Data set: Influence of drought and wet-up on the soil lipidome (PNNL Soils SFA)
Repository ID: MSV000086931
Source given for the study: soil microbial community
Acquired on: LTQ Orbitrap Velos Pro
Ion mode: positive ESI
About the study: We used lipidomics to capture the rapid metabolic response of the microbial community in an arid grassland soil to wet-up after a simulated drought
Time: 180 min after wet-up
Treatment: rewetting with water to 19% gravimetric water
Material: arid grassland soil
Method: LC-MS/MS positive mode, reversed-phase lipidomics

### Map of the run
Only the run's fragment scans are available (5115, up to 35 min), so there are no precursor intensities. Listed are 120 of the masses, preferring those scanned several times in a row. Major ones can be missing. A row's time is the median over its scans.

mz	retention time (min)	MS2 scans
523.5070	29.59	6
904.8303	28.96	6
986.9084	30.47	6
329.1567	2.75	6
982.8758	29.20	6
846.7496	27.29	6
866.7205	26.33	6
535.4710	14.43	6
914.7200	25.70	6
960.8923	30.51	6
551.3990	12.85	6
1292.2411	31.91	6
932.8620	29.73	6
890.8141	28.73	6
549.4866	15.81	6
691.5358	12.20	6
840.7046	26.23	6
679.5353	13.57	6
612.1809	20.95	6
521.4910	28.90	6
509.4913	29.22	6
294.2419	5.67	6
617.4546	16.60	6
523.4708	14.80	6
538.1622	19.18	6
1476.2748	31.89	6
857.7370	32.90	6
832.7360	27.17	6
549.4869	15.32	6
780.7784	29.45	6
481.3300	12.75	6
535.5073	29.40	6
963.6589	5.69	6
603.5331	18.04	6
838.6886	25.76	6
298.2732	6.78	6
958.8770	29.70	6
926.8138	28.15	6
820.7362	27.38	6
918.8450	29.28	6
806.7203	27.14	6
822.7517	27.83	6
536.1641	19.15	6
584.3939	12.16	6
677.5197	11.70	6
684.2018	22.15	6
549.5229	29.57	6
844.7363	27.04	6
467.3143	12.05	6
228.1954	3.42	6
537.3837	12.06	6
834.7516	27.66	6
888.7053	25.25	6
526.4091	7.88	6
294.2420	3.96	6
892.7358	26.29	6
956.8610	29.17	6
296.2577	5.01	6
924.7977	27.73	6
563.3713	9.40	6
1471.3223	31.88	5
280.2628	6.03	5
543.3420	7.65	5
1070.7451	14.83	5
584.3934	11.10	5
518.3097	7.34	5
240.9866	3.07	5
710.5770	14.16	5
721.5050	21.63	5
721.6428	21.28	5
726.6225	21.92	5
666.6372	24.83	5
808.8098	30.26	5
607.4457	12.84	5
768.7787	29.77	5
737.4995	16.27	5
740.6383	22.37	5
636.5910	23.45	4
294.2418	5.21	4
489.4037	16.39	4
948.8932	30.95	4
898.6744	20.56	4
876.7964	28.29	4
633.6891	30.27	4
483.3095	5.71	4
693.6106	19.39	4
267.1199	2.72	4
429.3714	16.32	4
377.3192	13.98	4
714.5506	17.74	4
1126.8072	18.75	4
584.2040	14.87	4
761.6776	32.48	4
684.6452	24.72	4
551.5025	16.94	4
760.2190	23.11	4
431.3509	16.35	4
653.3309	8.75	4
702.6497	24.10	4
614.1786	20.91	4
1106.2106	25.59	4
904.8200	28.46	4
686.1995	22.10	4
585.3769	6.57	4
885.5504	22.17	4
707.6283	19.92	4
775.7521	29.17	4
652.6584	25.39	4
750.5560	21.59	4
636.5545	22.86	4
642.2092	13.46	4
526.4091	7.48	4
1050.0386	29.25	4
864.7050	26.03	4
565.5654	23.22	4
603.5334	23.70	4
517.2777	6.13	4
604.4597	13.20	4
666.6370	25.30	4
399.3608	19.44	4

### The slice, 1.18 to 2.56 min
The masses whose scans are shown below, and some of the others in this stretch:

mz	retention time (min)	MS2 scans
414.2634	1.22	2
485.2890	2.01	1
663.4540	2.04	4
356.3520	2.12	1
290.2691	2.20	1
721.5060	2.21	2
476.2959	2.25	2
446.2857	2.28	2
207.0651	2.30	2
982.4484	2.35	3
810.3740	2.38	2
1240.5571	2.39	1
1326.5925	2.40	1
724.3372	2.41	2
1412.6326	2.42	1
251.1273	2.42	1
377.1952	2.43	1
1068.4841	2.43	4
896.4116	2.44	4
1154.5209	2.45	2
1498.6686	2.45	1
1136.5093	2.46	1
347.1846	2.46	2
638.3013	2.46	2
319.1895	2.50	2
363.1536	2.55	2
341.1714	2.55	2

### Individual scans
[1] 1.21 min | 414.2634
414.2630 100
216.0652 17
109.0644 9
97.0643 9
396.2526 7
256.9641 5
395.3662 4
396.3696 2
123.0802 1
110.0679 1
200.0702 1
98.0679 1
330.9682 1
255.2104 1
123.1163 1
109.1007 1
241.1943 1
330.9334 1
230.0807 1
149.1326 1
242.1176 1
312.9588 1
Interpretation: Best ion formula, uncertain: C25H36NO4+. A better scan would help confirm this.
Annotated peaks: 97.0643 = C6H9O+; 109.0644 = C7H9O+; 109.1007 = C8H13+; 123.0802 = C8H11O+; 123.1163 = C9H15+; 200.0702 = C12H10NO2+; 216.0652 = C12H10NO3+; 241.1943 = C18H25+; 255.2104 = C19H27+; 396.2526 = C25H34NO3+ loss of H2O; 414.2630 = C25H36NO4+ precursor

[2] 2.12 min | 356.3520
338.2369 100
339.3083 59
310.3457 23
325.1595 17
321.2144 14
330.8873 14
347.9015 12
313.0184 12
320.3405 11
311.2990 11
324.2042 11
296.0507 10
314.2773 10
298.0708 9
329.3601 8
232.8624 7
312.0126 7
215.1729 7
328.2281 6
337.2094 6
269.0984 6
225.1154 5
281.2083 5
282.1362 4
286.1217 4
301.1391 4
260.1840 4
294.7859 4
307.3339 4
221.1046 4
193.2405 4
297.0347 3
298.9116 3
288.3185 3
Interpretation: Best ion formula, uncertain: C22H46NO2+. A better scan would help confirm this. Some main peaks are unassigned, so the spectrum may be mixed.

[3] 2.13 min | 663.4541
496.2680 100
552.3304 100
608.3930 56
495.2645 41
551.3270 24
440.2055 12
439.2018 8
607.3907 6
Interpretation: The ion is C42H64O4P+. Some main peaks are unassigned, so the spectrum may be mixed.

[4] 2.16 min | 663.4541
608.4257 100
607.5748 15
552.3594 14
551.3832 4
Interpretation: The ion is C42H64O4P+. A better scan would help confirm this.

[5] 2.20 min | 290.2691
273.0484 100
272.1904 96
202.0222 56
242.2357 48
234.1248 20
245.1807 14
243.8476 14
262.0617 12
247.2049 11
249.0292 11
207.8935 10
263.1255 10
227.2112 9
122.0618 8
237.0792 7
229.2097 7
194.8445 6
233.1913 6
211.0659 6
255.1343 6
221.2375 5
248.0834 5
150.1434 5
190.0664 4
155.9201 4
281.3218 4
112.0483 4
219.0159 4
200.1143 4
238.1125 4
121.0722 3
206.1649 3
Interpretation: Best ion formula, uncertain: C16H36NO3+. A better scan would help confirm this. Some main peaks are unassigned, so the spectrum may be mixed.

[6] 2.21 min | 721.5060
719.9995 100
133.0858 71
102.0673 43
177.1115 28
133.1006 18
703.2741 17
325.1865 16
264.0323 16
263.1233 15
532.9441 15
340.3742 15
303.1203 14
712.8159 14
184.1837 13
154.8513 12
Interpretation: Small ions: 133.1006 C10H13+, 133.0858 C6H13O3+. Often a marker: 133.0858 (polyethylene glycol unit); isomers are possible.

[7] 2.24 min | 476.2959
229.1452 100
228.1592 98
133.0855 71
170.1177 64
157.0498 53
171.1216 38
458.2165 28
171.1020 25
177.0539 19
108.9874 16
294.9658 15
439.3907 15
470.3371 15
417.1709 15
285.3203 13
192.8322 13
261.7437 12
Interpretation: Small ions: 170.1177 C9H16NO2+, 133.0855 C6H13O3+. Often a marker: 133.0855 (polyethylene glycol unit); isomers are possible.

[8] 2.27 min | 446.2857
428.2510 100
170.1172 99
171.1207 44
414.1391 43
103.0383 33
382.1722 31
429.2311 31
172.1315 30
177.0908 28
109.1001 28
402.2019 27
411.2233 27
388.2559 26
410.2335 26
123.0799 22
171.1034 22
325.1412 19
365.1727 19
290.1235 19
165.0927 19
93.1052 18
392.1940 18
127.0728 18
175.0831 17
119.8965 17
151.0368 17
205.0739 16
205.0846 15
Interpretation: Small ions: 170.1172 C9H16NO2+, 123.0799 C8H11O+, 103.0383 C4H7O3+.

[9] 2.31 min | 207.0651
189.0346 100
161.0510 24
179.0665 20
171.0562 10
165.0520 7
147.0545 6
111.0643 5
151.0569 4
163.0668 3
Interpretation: The ion is C11H11O4+. A better scan would help confirm this. Some main peaks are unassigned, so the spectrum may be mixed.

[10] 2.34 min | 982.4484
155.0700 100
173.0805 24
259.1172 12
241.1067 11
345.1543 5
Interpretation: C44H72NO23+; most likely C44H68O23 as [M+NH4]+. No structure assigned.
Annotated peaks: 155.0700 = C8H11O3+; 173.0805 = C8H13O4+; 241.1067 = C12H17O5+; 259.1172 = C12H19O6+; 345.1543 = C16H25O8+
Ranked candidates for C44H68O23 [M+NH4]+: 0.20 CC(O)CC(=O)OC(C)CC(=O)OC(C)CC(=O)OC(C)CC(=O)OC(C)CC(=O)OC(C)CC(=O)OC(C)CC(=O)OC(C)CC(=O)OC(C)CC(=O)OC(C)CC(=O)OC(C)CC(=O)O (in silico); 0.80 something else

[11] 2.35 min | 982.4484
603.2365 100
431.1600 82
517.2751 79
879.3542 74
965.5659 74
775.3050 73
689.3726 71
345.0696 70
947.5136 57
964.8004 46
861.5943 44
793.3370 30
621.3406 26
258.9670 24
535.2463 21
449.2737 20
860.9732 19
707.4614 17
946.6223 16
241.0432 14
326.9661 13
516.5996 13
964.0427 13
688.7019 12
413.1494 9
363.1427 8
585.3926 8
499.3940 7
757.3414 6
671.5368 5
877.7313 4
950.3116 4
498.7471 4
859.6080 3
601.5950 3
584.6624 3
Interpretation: Best ion formula, uncertain: C44H72NO23+. A better scan would help confirm this.

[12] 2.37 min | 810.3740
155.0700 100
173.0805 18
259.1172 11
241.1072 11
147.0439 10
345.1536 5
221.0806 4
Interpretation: Tentatively CC(O)CC(=O)OC(C)CC(=O)OC(C)CC(=O)OC(C)CC(=O)OC(C)CC(=O)OC(C)CC(=O)OC(C)CC(=O)OC(C)CC(=O)OC(C)CC(=O)O (C36H56O19, [M+NH4]+).
Annotated peaks: 147.0439 = C9H7O2+; 155.0700 = C8H11O3+; 173.0805 = C8H13O4+; 221.0806 = C12H13O4+; 241.1072 = C12H17O5+; 259.1172 = C12H19O6+; 345.1536 = C16H25O8+
Ranked candidates for C36H56O19 [M+NH4]+: 0.67 CC(O)CC(=O)OC(C)CC(=O)OC(C)CC(=O)OC(C)CC(=O)OC(C)CC(=O)OC(C)CC(=O)OC(C)CC(=O)OC(C)CC(=O)OC(C)CC(=O)O; 0.33 something else

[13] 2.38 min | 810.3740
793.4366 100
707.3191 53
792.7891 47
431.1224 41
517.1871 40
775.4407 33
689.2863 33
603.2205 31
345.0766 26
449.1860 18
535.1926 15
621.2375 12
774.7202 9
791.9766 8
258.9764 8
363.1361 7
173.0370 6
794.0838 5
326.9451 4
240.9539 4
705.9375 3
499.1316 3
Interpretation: Best ion formula, uncertain: C36H60NO19+. A better scan would help confirm this.

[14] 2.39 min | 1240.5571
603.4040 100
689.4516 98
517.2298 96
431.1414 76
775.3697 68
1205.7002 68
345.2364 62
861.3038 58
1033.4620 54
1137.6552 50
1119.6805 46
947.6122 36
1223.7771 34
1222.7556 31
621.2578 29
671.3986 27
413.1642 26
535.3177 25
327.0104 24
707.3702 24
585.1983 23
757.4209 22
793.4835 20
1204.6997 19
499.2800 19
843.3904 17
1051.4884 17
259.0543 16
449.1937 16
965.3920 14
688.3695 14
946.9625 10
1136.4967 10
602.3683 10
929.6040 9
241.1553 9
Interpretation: The ion is C56H90NO29+. A better scan would help confirm this. Some main peaks are unassigned, so the spectrum may be mixed.

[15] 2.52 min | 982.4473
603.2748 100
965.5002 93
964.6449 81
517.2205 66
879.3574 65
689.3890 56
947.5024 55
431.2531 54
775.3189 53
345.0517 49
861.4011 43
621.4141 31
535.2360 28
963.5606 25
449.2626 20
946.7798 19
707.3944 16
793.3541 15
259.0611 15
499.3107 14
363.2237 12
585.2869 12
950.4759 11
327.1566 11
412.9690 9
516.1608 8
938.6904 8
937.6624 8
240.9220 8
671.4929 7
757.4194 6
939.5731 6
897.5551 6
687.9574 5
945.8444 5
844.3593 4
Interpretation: Best ion formula, uncertain: C44H72NO23+. A better scan would help confirm this.

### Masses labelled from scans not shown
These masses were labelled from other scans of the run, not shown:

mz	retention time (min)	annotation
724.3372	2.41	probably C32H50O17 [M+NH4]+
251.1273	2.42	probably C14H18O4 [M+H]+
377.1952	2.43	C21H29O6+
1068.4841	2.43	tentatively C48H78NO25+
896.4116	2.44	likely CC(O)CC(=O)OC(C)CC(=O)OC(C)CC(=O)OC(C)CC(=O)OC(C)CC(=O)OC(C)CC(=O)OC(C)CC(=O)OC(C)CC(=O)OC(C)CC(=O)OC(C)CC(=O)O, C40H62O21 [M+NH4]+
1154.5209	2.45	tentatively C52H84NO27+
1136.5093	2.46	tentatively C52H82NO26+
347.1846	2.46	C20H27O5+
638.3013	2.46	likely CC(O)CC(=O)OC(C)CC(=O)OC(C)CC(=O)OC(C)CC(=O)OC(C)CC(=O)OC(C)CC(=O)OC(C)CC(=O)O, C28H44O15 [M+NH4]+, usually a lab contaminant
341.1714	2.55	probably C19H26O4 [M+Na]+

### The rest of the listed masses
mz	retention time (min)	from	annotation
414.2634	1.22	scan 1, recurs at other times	tentatively C25H36NO4+ (perhaps background, or a peak's tail)
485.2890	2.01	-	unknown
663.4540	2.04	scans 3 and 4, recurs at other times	probably C42H64O4P+ (the spectrum may be mixed) (perhaps background, or a peak's tail)
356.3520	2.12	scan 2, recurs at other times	tentatively C22H46NO2+ (the spectrum may be mixed) (perhaps background, or a peak's tail)
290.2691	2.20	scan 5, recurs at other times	tentatively C16H36NO3+ (the spectrum may be mixed) (perhaps background, or a peak's tail)
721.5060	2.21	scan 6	unknown
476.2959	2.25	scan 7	unknown
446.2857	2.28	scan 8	unknown
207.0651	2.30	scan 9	probably C11H11O4+ (the spectrum may be mixed)
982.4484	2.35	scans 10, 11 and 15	probably C44H68O23 [M+NH4]+
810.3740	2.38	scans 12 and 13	tentatively CC(O)CC(=O)OC(C)CC(=O)OC(C)CC(=O)OC(C)CC(=O)OC(C)CC(=O)OC(C)CC(=O)OC(C)CC(=O)OC(C)CC(=O)OC(C)CC(=O)O, C36H56O19 [M+NH4]+, usually a lab contaminant
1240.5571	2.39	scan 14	probably C56H90NO29+ (the spectrum may be mixed)
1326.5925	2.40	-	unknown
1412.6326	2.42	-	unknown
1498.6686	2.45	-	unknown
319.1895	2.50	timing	probably [M+H]+ of the molecule that gives 341.1714 (C19H26O4)
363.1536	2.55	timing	probably [M+2Na-H]+ of the molecule that gives 341.1714 (C19H26O4)

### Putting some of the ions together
- At 2.55 min, 3 masses probably come from one molecule, C19H26O4: 341.1714 [M+Na]+, 319.1895 [M+H]+ and 363.1536 [M+2Na-H]+.